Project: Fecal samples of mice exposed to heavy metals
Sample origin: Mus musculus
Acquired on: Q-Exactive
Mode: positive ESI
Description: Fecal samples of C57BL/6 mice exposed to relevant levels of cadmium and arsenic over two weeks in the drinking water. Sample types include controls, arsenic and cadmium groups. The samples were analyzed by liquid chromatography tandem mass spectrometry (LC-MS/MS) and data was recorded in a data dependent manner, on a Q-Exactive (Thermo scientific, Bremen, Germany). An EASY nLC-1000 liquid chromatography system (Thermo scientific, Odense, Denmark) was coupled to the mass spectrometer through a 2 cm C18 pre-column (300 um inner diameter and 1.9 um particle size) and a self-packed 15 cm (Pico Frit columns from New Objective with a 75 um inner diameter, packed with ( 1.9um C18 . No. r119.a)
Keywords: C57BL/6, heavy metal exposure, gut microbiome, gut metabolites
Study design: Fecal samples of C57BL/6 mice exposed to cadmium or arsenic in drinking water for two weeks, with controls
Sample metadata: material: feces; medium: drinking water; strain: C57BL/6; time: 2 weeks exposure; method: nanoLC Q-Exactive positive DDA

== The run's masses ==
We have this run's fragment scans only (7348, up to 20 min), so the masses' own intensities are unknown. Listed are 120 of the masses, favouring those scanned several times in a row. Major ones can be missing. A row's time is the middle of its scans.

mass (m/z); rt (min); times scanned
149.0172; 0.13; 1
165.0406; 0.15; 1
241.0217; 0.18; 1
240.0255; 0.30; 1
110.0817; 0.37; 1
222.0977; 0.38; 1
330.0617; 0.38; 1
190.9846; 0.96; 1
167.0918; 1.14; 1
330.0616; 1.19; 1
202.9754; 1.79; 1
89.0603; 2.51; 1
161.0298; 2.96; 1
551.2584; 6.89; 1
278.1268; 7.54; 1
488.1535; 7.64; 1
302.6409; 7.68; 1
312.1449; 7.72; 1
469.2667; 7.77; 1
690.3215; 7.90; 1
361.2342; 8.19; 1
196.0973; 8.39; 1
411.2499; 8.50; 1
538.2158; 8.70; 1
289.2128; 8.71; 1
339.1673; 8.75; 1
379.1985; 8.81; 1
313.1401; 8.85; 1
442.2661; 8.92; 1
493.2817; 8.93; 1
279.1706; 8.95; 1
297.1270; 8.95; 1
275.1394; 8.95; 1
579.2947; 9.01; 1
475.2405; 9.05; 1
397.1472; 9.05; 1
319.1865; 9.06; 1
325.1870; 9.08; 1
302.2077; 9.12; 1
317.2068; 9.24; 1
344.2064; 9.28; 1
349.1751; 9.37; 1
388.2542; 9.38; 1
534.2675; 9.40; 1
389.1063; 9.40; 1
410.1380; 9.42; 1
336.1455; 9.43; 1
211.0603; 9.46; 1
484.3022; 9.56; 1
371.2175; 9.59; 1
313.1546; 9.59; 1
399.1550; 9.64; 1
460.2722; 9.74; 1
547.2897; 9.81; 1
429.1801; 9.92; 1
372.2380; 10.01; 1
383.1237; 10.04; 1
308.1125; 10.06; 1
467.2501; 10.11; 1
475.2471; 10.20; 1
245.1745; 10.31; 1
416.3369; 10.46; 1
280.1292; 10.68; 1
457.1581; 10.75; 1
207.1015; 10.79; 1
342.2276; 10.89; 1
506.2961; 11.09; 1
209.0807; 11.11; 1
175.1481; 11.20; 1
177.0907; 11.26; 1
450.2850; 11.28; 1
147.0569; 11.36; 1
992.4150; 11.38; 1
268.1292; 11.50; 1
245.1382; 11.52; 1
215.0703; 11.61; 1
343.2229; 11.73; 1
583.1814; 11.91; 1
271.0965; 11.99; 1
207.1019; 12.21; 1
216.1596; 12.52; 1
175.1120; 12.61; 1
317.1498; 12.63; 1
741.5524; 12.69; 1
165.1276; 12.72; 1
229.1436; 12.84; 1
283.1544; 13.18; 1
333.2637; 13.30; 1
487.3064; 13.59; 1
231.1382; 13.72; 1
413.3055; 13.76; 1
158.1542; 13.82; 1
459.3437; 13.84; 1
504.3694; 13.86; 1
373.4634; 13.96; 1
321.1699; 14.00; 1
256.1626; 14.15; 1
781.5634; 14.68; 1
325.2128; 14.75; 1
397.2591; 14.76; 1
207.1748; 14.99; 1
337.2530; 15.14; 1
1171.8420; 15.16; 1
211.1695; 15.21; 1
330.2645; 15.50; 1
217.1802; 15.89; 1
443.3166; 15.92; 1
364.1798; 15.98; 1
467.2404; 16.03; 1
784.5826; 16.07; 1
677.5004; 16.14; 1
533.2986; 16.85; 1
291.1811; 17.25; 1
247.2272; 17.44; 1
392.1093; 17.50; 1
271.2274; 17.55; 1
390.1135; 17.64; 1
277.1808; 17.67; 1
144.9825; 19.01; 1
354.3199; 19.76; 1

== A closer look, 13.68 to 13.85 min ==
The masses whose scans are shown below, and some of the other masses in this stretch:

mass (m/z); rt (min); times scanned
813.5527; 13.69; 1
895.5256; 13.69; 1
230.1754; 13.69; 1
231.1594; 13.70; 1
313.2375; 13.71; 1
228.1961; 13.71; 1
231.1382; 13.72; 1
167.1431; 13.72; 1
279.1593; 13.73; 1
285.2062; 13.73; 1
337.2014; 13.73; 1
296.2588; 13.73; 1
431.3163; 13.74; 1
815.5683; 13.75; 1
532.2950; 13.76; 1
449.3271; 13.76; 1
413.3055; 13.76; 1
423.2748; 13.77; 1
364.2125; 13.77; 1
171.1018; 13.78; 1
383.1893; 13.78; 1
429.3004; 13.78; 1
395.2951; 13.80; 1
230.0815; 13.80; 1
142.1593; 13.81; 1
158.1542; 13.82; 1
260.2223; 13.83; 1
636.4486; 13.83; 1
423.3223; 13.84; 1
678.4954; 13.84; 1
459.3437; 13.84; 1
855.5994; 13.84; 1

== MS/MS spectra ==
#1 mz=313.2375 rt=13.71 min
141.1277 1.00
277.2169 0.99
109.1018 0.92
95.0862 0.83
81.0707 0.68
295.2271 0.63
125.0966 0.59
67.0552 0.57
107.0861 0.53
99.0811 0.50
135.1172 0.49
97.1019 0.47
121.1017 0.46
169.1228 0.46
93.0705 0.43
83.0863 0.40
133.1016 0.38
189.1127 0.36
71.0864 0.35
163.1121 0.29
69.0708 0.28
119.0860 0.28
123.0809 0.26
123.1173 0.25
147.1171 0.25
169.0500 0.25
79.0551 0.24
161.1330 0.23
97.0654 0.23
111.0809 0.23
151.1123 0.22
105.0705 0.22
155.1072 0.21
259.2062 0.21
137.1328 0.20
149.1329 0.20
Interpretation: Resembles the [M+H]+ spectrum of FA 18:2;O (m/z 297.2424); the precursor differs by +O. Likely C18H32O4, observed as [M+H]+. Treat the relationship as a lead only.
Peak formulas, by exact mass: 295.2271 = C18H31O3+ (loss of H2O); 277.2169 = C18H29O2+ (loss of 2 H2O); 259.2062 = C18H27O+ (loss of 3 H2O); 189.1127 = C9H17O4+; 169.1228 = C10H17O2+; 163.1121 = C11H15O+; 161.1330 = C12H17+; 155.1072 = C9H15O2+; 151.1123 = C10H15O+; 149.1329 = C11H17+; 147.1171 = C11H15+; 137.1328 = C10H17+; 135.1172 = C10H15+; 133.1016 = C10H13+; 125.0966 = C8H13O+; 123.1173 = C9H15+; 123.0809 = C8H11O+; 121.1017 = C9H13+; 119.0860 = C9H11+; 111.0809 = C7H11O+; 109.1018 = C8H13+; 107.0861 = C8H11+; 105.0705 = C8H9+; 99.0811 = C6H11O+; 97.1019 = C7H13+; 97.0654 = C6H9O+; 95.0862 = C7H11+; 93.0705 = C7H9+; 83.0863 = C6H11+; 81.0707 = C6H9+; 79.0551 = C6H7+; 71.0864 = C5H11+; 69.0708 = C5H9+; 67.0552 = C5H7+

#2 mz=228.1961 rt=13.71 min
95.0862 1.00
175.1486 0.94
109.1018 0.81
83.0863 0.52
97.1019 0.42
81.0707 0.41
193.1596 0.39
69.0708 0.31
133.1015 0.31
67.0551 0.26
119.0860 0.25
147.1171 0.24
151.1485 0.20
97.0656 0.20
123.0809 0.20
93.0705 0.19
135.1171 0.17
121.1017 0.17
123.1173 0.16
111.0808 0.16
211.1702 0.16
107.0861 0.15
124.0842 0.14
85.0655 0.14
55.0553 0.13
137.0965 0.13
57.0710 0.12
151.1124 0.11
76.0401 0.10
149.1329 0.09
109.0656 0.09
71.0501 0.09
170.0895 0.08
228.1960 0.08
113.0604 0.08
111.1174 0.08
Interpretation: Composition C13H26NO2+; not identified further.
Peak formulas, by exact mass: 228.1960 = C13H26NO2+ precursor; 211.1702 = C13H23O2+ (loss of NH3); 193.1596 = C13H21O+ (loss of H2O + NH3); 175.1486 = C13H19+ (loss of 2 H2O + NH3); 151.1485 = C11H19+ (loss of C2H7NO2); 151.1124 = C10H15O+; 149.1329 = C11H17+; 147.1171 = C11H15+; 135.1171 = C10H15+; 133.1015 = C10H13+; 123.1173 = C9H15+; 123.0809 = C8H11O+; 121.1017 = C9H13+; 119.0860 = C9H11+; 113.0604 = C6H9O2+; 111.1174 = C8H15+; 111.0808 = C7H11O+; 109.1018 = C8H13+; 109.0656 = C7H9O+; 107.0861 = C8H11+; 97.1019 = C7H13+; 97.0656 = C6H9O+; 95.0862 = C7H11+; 93.0705 = C7H9+; 85.0655 = C5H9O+; 83.0863 = C6H11+; 81.0707 = C6H9+; 76.0401 = C2H6NO2+; 71.0501 = C4H7O+; 69.0708 = C5H9+; 67.0551 = C5H7+; 57.0710 = C4H9+; 55.0553 = C4H7+

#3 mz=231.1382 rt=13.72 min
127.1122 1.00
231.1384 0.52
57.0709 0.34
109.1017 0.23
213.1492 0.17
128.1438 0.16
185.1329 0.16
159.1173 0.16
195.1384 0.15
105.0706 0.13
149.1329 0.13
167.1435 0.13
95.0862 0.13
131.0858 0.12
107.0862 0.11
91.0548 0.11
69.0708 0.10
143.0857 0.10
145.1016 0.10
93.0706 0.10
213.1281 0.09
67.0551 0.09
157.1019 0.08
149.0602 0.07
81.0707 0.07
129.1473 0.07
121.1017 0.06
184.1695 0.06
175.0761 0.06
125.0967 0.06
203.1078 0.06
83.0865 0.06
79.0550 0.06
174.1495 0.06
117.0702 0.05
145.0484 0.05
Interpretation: Composition C15H19O2+; not identified further.
Peak formulas, by exact mass: 231.1384 = C15H19O2+ precursor; 213.1281 = C15H17O+ (loss of H2O); 203.1078 = C13H15O2+ (loss of C2H4); 185.1329 = C14H17+ (loss of CH2O2); 175.0761 = C11H11O2+ (loss of C4H8); 159.1173 = C12H15+ (loss of C3H4O2); 157.1019 = C12H13+ (loss of C3H6O2); 149.1329 = C11H17+ (loss of C4H2O2); 149.0602 = C9H9O2+ (loss of C6H10); 145.1016 = C11H13+ (loss of C4H6O2); 143.0857 = C11H11+ (loss of C4H8O2); 131.0858 = C10H11+; 127.1122 = C8H15O+; 125.0967 = C8H13O+; 121.1017 = C9H13+; 117.0702 = C9H9+; 109.1017 = C8H13+; 107.0862 = C8H11+; 105.0706 = C8H9+; 95.0862 = C7H11+; 93.0706 = C7H9+; 91.0548 = C7H7+; 83.0865 = C6H11+; 81.0707 = C6H9+; 79.0550 = C6H7+; 69.0708 = C5H9+; 67.0551 = C5H7+; 57.0709 = C4H9+

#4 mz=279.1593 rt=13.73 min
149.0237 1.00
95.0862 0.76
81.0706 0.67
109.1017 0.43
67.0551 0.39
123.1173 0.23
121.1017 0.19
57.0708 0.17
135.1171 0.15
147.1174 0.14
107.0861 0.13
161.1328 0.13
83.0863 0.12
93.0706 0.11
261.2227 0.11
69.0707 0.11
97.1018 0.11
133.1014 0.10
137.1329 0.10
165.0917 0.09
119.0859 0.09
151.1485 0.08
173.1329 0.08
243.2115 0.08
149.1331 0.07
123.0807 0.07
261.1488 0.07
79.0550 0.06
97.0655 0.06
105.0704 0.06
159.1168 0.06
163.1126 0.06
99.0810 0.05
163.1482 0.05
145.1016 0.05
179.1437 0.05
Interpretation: C16H23O4+; most likely C16H22O4 as [M+H]+. No structure assigned.
Peak formulas, by exact mass: 261.1488 = C16H21O3+ (loss of H2O); 179.1437 = C12H19O+; 173.1329 = C13H17+; 165.0917 = C10H13O2+; 163.1482 = C12H19+; 163.1126 = C11H15O+; 161.1328 = C12H17+; 159.1168 = C12H15+; 151.1485 = C11H19+; 149.1331 = C11H17+; 149.0237 = C8H5O3+; 147.1174 = C11H15+; 145.1016 = C11H13+; 137.1329 = C10H17+; 135.1171 = C10H15+; 133.1014 = C10H13+; 123.1173 = C9H15+; 123.0807 = C8H11O+; 121.1017 = C9H13+; 119.0859 = C9H11+; 109.1017 = C8H13+; 107.0861 = C8H11+; 105.0704 = C8H9+; 99.0810 = C6H11O+; 97.1018 = C7H13+; 97.0655 = C6H9O+; 95.0862 = C7H11+; 93.0706 = C7H9+; 83.0863 = C6H11+; 81.0706 = C6H9+; 79.0550 = C6H7+; 69.0707 = C5H9+; 67.0551 = C5H7+; 57.0708 = C4H9+

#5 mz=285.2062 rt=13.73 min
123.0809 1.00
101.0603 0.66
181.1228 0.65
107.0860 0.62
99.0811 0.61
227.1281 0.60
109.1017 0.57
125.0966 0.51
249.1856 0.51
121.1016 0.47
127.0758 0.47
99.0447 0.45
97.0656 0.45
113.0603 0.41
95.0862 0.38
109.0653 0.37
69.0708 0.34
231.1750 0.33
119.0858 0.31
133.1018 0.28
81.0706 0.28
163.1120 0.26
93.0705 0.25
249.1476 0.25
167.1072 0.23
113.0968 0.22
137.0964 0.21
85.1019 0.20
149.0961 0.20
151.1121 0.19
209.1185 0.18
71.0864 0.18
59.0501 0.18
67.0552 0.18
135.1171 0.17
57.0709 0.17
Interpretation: Composition C16H29O4+; not identified further.
Peak formulas, by exact mass: 249.1856 = C16H25O2+ (loss of 2 H2O); 231.1750 = C16H23O+ (loss of 3 H2O); 227.1281 = C12H19O4+ (loss of C4H10); 181.1228 = C11H17O2+; 167.1072 = C10H15O2+; 151.1121 = C10H15O+; 149.0961 = C10H13O+; 137.0964 = C9H13O+; 135.1171 = C10H15+; 133.1018 = C10H13+; 127.0758 = C7H11O2+; 125.0966 = C8H13O+; 123.0809 = C8H11O+; 121.1016 = C9H13+; 119.0858 = C9H11+; 113.0968 = C7H13O+; 113.0603 = C6H9O2+; 109.1017 = C8H13+; 109.0653 = C7H9O+; 107.0860 = C8H11+; 101.0603 = C5H9O2+; 99.0811 = C6H11O+; 99.0447 = C5H7O2+; 97.0656 = C6H9O+; 95.0862 = C7H11+; 93.0705 = C7H9+; 85.1019 = C6H13+; 81.0706 = C6H9+; 71.0864 = C5H11+; 69.0708 = C5H9+; 67.0552 = C5H7+; 59.0501 = C3H7O+; 57.0709 = C4H9+

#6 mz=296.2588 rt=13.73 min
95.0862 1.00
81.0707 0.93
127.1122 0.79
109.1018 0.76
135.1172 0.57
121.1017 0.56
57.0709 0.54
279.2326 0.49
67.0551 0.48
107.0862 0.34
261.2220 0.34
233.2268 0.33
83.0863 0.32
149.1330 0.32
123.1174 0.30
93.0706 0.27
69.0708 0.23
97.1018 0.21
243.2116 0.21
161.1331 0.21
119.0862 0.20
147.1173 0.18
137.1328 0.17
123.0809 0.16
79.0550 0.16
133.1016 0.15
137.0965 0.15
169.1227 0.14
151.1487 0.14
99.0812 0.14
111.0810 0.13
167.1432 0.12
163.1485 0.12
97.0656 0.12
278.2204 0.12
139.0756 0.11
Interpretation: Composition C18H34NO2+; not identified further.
Peak formulas, by exact mass: 279.2326 = C18H31O2+ (loss of NH3); 261.2220 = C18H29O+ (loss of H2O + NH3); 243.2116 = C18H27+ (loss of 2 H2O + NH3); 233.2268 = C17H29+ (loss of CH5NO2); 169.1227 = C10H17O2+; 167.1432 = C11H19O+; 163.1485 = C12H19+; 161.1331 = C12H17+; 151.1487 = C11H19+; 149.1330 = C11H17+; 147.1173 = C11H15+; 139.0756 = C8H11O2+; 137.1328 = C10H17+; 137.0965 = C9H13O+; 135.1172 = C10H15+; 133.1016 = C10H13+; 127.1122 = C8H15O+; 123.1174 = C9H15+; 123.0809 = C8H11O+; 121.1017 = C9H13+; 119.0862 = C9H11+; 111.0810 = C7H11O+; 109.1018 = C8H13+; 107.0862 = C8H11+; 99.0812 = C6H11O+; 97.1018 = C7H13+; 97.0656 = C6H9O+; 95.0862 = C7H11+; 93.0706 = C7H9+; 83.0863 = C6H11+; 81.0707 = C6H9+; 79.0550 = C6H7+; 69.0708 = C5H9+; 67.0551 = C5H7+; 57.0709 = C4H9+

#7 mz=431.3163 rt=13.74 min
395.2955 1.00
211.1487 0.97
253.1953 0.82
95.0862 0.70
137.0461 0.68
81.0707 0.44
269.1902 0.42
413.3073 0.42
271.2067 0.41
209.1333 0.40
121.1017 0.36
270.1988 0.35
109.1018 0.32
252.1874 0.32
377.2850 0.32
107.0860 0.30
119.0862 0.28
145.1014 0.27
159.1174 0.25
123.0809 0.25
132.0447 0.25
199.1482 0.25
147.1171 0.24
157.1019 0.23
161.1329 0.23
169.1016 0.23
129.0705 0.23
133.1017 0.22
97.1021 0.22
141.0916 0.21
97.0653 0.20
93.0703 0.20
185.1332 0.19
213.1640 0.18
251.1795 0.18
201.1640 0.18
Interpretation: Composition C27H43O4+; not identified further.
Peak formulas, by exact mass: 413.3073 = C27H41O3+ (loss of H2O); 395.2955 = C27H39O2+ (loss of 2 H2O); 377.2850 = C27H37O+ (loss of 3 H2O); 271.2067 = C19H27O+; 270.1988 = C19H26O+•; 269.1902 = C19H25O+; 253.1953 = C19H25+; 252.1874 = C19H24+•; 213.1640 = C16H21+; 211.1487 = C16H19+; 209.1333 = C16H17+; 201.1640 = C15H21+; 199.1482 = C15H19+; 185.1332 = C14H17+; 169.1016 = C13H13+; 161.1329 = C12H17+; 159.1174 = C12H15+; 157.1019 = C12H13+; 147.1171 = C11H15+; 145.1014 = C11H13+; 141.0916 = C8H13O2+; 133.1017 = C10H13+; 129.0705 = C10H9+; 123.0809 = C8H11O+; 121.1017 = C9H13+; 119.0862 = C9H11+; 109.1018 = C8H13+; 107.0860 = C8H11+; 97.1021 = C7H13+; 97.0653 = C6H9O+; 95.0862 = C7H11+; 93.0703 = C7H9+; 81.0707 = C6H9+

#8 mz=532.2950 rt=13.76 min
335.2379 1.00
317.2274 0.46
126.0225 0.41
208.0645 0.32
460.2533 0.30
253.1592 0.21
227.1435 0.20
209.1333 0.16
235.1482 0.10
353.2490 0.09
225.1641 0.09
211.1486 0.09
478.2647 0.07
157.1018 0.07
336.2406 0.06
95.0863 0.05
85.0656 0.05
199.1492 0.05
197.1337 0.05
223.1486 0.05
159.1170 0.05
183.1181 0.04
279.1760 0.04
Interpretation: C26H46NO8S+; most likely C26H45NO8S as [M+H]+. No structure assigned.
Structure candidates for C26H45NO8S [M+H]+, most likely first: 4% CC(CCC(=O)NCCS(=O)(=O)O)C1CCC2(O)C3C(O)CC4CC(O)CC(O)C4(C)C3CCC12C; 3% CC(CCC(=O)NCCS(=O)(=O)O)C1CCC2C3C(O)C(O)C4CC(O)CCC4(C)C3CC(O)C12C (in silico); 3% CC(CCC(=O)NCCS(=O)(=O)O)C1C(O)CC2C3C(O)C(O)C4CC(O)CCC4(C)C3CCC21C (in silico); 90% other
Peak formulas, by exact mass: 478.2647 = C26H40NO5S+ (loss of 3 H2O); 460.2533 = C26H38NO4S+; 353.2490 = C24H33O2+; 335.2379 = C24H31O+; 317.2274 = C24H29+; 279.1760 = C20H23O+; 253.1592 = C18H21O+; 235.1482 = C18H19+; 227.1435 = C16H19O+; 225.1641 = C17H21+; 223.1486 = C17H19+; 211.1486 = C16H19+; 209.1333 = C16H17+; 208.0645 = C7H14NO4S+; 199.1492 = C15H19+; 197.1337 = C15H17+; 183.1181 = C14H15+; 159.1170 = C12H15+; 157.1018 = C12H13+; 126.0225 = C2H8NO3S+; 95.0863 = C7H11+; 85.0656 = C5H9O+

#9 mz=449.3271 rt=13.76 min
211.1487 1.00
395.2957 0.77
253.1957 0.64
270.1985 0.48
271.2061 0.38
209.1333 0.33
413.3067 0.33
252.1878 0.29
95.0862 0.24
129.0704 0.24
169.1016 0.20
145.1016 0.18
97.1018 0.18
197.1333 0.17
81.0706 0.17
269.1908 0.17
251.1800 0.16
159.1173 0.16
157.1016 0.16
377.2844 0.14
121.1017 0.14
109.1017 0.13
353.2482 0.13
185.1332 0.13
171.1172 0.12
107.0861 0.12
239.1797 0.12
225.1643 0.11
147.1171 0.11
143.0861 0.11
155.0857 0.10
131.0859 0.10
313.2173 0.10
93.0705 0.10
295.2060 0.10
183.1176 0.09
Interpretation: Composition C27H45O5+; not identified further.
Structure candidates, most likely first: 15% CC(CCCC(C)C1C(O)CC2C3C(O)CC4CC(O)CCC4(C)C3CC(O)C21C)C(=O)O as [M+H-H2O]+; 7% 7beta,12alpha-Dihydroxy-3-oxo-5beta-cholestan-26-oic acid, CC(CCCC(C)C1CCC2C3C(O)CC4CC(=O)CCC4(C)C3CC(O)C12C)C(=O)O as [M+H]+; 78% other
Peak formulas, by exact mass: 413.3067 = C27H41O3+ (loss of 2 H2O); 395.2957 = C27H39O2+ (loss of 3 H2O); 377.2844 = C27H37O+; 353.2482 = C24H33O2+; 271.2061 = C19H27O+; 270.1985 = C19H26O+•; 239.1797 = C18H23+; 225.1643 = C17H21+; 211.1487 = C16H19+; 209.1333 = C16H17+; 197.1333 = C15H17+; 185.1332 = C14H17+; 183.1176 = C14H15+; 171.1172 = C13H15+; 169.1016 = C13H13+; 159.1173 = C12H15+; 157.1016 = C12H13+; 155.0857 = C12H11+; 147.1171 = C11H15+; 145.1016 = C11H13+; 143.0861 = C11H11+; 131.0859 = C10H11+; 129.0704 = C10H9+; 121.1017 = C9H13+; 109.1017 = C8H13+; 107.0861 = C8H11+; 97.1018 = C7H13+; 95.0862 = C7H11+; 93.0705 = C7H9+; 81.0706 = C6H9+

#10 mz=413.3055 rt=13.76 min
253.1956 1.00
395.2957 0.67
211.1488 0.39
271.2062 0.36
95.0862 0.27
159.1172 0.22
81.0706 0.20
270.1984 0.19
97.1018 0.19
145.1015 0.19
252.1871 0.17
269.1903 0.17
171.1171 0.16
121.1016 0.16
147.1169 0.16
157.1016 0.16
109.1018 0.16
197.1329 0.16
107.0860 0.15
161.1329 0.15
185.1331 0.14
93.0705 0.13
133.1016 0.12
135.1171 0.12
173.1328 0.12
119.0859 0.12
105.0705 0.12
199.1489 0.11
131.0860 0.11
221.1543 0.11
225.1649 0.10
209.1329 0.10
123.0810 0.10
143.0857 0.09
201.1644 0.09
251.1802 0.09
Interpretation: Composition C27H41O3+; not identified further. May be an in-source fragment.
Peak formulas, by exact mass: 395.2957 = C27H39O2+ (loss of H2O); 271.2062 = C19H27O+; 270.1984 = C19H26O+•; 269.1903 = C19H25O+; 253.1956 = C19H25+; 252.1871 = C19H24+•; 251.1802 = C19H23+; 225.1649 = C17H21+; 221.1543 = C14H21O2+; 211.1488 = C16H19+; 209.1329 = C16H17+; 201.1644 = C15H21+; 199.1489 = C15H19+; 197.1329 = C15H17+; 185.1331 = C14H17+; 173.1328 = C13H17+; 171.1171 = C13H15+; 161.1329 = C12H17+; 159.1172 = C12H15+; 157.1016 = C12H13+; 147.1169 = C11H15+; 145.1015 = C11H13+; 143.0857 = C11H11+; 135.1171 = C10H15+; 133.1016 = C10H13+; 131.0860 = C10H11+; 123.0810 = C8H11O+; 121.1016 = C9H13+; 119.0859 = C9H11+; 109.1018 = C8H13+; 107.0860 = C8H11+; 105.0705 = C8H9+; 97.1018 = C7H13+; 95.0862 = C7H11+; 93.0705 = C7H9+; 81.0706 = C6H9+

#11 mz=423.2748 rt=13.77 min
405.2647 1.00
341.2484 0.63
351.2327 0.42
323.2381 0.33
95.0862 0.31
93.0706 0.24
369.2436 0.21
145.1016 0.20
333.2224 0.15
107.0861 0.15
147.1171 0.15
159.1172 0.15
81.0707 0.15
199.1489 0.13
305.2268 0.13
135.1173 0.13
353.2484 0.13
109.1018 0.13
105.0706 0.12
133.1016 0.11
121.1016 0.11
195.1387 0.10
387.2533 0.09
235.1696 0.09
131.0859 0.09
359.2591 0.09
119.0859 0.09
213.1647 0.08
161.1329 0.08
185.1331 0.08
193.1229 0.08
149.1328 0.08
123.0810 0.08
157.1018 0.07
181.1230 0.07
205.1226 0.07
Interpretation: C24H39O6+; most likely C24H38O6 as [M+H]+. No structure assigned.
Peak formulas, by exact mass: 405.2647 = C24H37O5+ (loss of H2O); 387.2533 = C24H35O4+ (loss of 2 H2O); 369.2436 = C24H33O3+ (loss of 3 H2O); 359.2591 = C23H35O3+ (loss of CH2O2 + H2O); 351.2327 = C24H31O2+; 341.2484 = C23H33O2+; 333.2224 = C24H29O+; 323.2381 = C23H31O+; 305.2268 = C23H29+; 235.1696 = C15H23O2+; 213.1647 = C16H21+; 205.1226 = C13H17O2+; 199.1489 = C15H19+; 195.1387 = C12H19O2+; 193.1229 = C12H17O2+; 185.1331 = C14H17+; 181.1230 = C11H17O2+; 161.1329 = C12H17+; 159.1172 = C12H15+; 157.1018 = C12H13+; 149.1328 = C11H17+; 147.1171 = C11H15+; 145.1016 = C11H13+; 135.1173 = C10H15+; 133.1016 = C10H13+; 131.0859 = C10H11+; 123.0810 = C8H11O+; 121.1016 = C9H13+; 119.0859 = C9H11+; 109.1018 = C8H13+; 107.0861 = C8H11+; 105.0706 = C8H9+; 95.0862 = C7H11+; 93.0706 = C7H9+; 81.0707 = C6H9+

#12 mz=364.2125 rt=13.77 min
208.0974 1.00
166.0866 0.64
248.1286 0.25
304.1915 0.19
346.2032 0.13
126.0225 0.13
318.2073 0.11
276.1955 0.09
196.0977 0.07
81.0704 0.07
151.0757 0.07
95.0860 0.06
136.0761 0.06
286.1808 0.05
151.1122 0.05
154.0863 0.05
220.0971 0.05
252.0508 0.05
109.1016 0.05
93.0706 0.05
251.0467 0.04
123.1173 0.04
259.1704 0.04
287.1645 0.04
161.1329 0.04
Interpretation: C20H30NO5+; most likely C20H29NO5 as [M+H]+. No structure assigned.
Peak formulas, by exact mass: 346.2032 = C20H28NO4+ (loss of H2O); 318.2073 = C19H28NO3+ (loss of CH2O2); 304.1915 = C18H26NO3+ (loss of C2H4O2); 287.1645 = C18H23O3+ (loss of C2H7NO2); 286.1808 = C18H24NO2+ (loss of C2H6O3); 276.1955 = C17H26NO2+ (loss of C3H4O3); 259.1704 = C17H23O2+; 248.1286 = C14H18NO3+; 220.0971 = C12H14NO3+; 208.0974 = C11H14NO3+; 196.0977 = C10H14NO3+; 166.0866 = C9H12NO2+; 161.1329 = C12H17+; 154.0863 = C8H12NO2+; 151.1122 = C10H15O+; 151.0757 = C9H11O2+; 136.0761 = C8H10NO+; 123.1173 = C9H15+; 109.1016 = C8H13+; 95.0860 = C7H11+; 93.0706 = C7H9+; 81.0704 = C6H9+

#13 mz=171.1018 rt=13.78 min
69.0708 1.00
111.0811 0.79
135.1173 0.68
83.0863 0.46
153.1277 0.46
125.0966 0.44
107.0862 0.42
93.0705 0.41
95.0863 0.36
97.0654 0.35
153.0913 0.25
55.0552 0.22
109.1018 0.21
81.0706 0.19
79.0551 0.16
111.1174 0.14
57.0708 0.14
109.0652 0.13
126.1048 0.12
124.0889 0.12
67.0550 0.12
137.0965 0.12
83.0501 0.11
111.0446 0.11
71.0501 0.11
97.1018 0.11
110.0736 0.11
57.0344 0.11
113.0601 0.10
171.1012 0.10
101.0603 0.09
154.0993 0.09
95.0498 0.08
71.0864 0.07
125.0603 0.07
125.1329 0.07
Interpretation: C9H15O3+; most likely C9H14O3 as [M+H]+. No structure assigned.
Structure candidates for C9H14O3 [M+H]+, most likely first: 18% 4-hydroxybut-2-enyl 2-methylbut-2-enoate, CC=C(C)C(=O)OCC=CCO; 4% [(Z)-hex-2-enyl] 2-oxopropanoate, CCCC=CCOC(=O)C(C)=O; 78% other
Peak formulas, by exact mass: 171.1012 = C9H15O3+ precursor; 153.0913 = C9H13O2+ (loss of H2O); 125.0966 = C8H13O+ (loss of CH2O2); 125.0603 = C7H9O2+ (loss of C2H6O); 113.0601 = C6H9O2+ (loss of C3H6O); 111.0811 = C7H11O+ (loss of C2H4O2); 111.0446 = C6H7O2+ (loss of C3H8O); 109.1018 = C8H13+ (loss of CH2O3); 109.0652 = C7H9O+ (loss of C2H6O2); 107.0862 = C8H11+ (loss of CH2O2 + H2O); 101.0603 = C5H9O2+ (loss of C4H6O); 97.1018 = C7H13+ (loss of C2H2O3); 97.0654 = C6H9O+ (loss of C3H6O2); 95.0863 = C7H11+ (loss of C2H4O3); 95.0498 = C6H7O+ (loss of C3H8O2); 93.0705 = C7H9+ (loss of C2H6O3); 83.0863 = C6H11+ (loss of C3H4O3); 83.0501 = C5H7O+ (loss of C4H8O2); 81.0706 = C6H9+ (loss of C3H6O3); 79.0551 = C6H7+ (loss of C3H8O3); 71.0864 = C5H11+; 71.0501 = C4H7O+; 69.0708 = C5H9+; 67.0550 = C5H7+; 57.0708 = C4H9+; 57.0344 = C3H5O+; 55.0552 = C4H7+

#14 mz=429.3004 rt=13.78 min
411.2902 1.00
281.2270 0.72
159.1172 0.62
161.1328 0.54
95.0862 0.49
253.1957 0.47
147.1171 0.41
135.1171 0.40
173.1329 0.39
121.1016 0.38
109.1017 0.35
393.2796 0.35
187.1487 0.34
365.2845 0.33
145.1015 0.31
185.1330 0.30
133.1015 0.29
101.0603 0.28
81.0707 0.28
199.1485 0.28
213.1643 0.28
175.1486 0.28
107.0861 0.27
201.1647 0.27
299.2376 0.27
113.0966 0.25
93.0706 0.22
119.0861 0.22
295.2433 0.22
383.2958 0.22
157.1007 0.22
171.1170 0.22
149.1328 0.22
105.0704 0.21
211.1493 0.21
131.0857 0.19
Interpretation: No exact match. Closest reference: Varanic acid, CC(CCC(O)C(C)C(=O)O)C1CCC2C3C(O)CC4CC(O)CCC4(C)C3CC(O)C12C ([M+H-2H2O]+ 431.3156), shifted by -2.0157 (-H2). That gives C27H41O4+. The scaffold is a hypothesis.
Peak formulas, by exact mass: 411.2902 = C27H39O3+ (loss of H2O); 393.2796 = C27H37O2+ (loss of 2 H2O); 295.2433 = C22H31+; 281.2270 = C21H29+; 253.1957 = C19H25+; 213.1643 = C16H21+; 211.1493 = C16H19+; 201.1647 = C15H21+; 199.1485 = C15H19+; 187.1487 = C14H19+; 185.1330 = C14H17+; 175.1486 = C13H19+; 173.1329 = C13H17+; 171.1170 = C13H15+; 161.1328 = C12H17+; 159.1172 = C12H15+; 149.1328 = C11H17+; 147.1171 = C11H15+; 145.1015 = C11H13+; 135.1171 = C10H15+; 133.1015 = C10H13+; 131.0857 = C10H11+; 121.1016 = C9H13+; 119.0861 = C9H11+; 109.1017 = C8H13+; 107.0861 = C8H11+; 105.0704 = C8H9+

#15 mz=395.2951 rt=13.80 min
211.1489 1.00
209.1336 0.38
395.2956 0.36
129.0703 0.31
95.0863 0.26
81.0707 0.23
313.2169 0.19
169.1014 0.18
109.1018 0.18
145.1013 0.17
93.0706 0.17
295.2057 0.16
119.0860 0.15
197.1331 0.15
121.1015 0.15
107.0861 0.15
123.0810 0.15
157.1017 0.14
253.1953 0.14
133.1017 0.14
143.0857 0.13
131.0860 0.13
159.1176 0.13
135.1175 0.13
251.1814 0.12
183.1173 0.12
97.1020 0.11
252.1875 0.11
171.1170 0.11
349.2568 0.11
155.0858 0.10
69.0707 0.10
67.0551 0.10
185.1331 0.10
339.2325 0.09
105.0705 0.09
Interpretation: Composition C27H39O2+; not identified further.
Peak formulas, by exact mass: 395.2956 = C27H39O2+ precursor; 339.2325 = C23H31O2+ (loss of C4H8); 313.2169 = C21H29O2+ (loss of C6H10); 295.2057 = C21H27O+; 253.1953 = C19H25+; 252.1875 = C19H24+•; 251.1814 = C19H23+; 211.1489 = C16H19+; 209.1336 = C16H17+; 197.1331 = C15H17+; 185.1331 = C14H17+; 183.1173 = C14H15+; 171.1170 = C13H15+; 169.1014 = C13H13+; 159.1176 = C12H15+; 157.1017 = C12H13+; 155.0858 = C12H11+; 145.1013 = C11H13+; 143.0857 = C11H11+; 135.1175 = C10H15+; 133.1017 = C10H13+; 131.0860 = C10H11+; 129.0703 = C10H9+; 123.0810 = C8H11O+; 121.1015 = C9H13+; 119.0860 = C9H11+; 109.1018 = C8H13+; 107.0861 = C8H11+; 105.0705 = C8H9+; 97.1020 = C7H13+; 95.0863 = C7H11+; 93.0706 = C7H9+; 81.0707 = C6H9+; 69.0707 = C5H9+; 67.0551 = C5H7+

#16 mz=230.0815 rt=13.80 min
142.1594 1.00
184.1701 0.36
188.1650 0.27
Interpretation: Composition C13H12NO3+; not identified further. A better scan would help confirm this. Much of the strong signal is not assigned to this ion.

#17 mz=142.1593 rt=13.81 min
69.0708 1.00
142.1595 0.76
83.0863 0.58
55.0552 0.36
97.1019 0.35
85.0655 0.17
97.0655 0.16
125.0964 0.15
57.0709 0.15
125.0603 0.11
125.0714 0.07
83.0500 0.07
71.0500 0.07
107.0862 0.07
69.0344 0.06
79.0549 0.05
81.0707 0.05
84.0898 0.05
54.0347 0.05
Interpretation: Tentative composition C9H20N+. The call may need more than this one scan.
Peak formulas, by exact mass: 142.1595 = C9H20N+ precursor; 97.1019 = C7H13+ (loss of C2H7N); 83.0863 = C6H11+ (loss of C3H9N); 69.0708 = C5H9+ (loss of C4H11N); 57.0709 = C4H9+ (loss of C5H11N); 55.0552 = C4H7+ (loss of C5H13N)

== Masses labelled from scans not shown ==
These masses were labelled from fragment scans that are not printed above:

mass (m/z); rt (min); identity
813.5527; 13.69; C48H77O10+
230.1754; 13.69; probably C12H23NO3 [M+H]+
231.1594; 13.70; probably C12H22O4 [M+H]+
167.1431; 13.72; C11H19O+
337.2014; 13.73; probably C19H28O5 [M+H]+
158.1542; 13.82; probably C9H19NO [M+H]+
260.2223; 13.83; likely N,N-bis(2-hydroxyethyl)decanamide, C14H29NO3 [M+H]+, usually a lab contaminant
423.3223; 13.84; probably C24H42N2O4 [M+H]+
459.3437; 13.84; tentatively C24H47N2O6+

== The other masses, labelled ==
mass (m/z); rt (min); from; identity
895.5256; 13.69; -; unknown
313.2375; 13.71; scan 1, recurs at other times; probably C18H32O4 [M+H]+ (perhaps background, or a peak's tail)
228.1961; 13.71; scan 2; C13H26NO2+
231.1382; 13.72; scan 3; C15H19O2+
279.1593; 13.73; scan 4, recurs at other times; probably C16H22O4 [M+H]+ (perhaps background, or a peak's tail)
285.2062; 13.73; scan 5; C16H29O4+
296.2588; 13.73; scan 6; C18H34NO2+
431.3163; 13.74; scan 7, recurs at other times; C27H43O4+ (perhaps background, or a peak's tail)
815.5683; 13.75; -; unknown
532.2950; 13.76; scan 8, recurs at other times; probably C26H45NO8S [M+H]+ (perhaps background, or a peak's tail)
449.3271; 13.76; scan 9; C27H45O5+
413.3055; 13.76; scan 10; C27H41O3+
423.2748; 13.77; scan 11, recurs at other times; probably C24H38O6 [M+H]+ (perhaps background, or a peak's tail)
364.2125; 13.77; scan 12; probably C20H29NO5 [M+H]+
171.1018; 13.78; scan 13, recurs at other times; probably C9H14O3 [M+H]+ (perhaps background, or a peak's tail)
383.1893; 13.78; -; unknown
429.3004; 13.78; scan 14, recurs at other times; C27H41O4+ (perhaps background, or a peak's tail)
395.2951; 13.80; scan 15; C27H39O2+
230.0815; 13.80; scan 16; probably C13H12NO3+ (the spectrum may be mixed)
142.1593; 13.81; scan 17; tentatively C9H20N+
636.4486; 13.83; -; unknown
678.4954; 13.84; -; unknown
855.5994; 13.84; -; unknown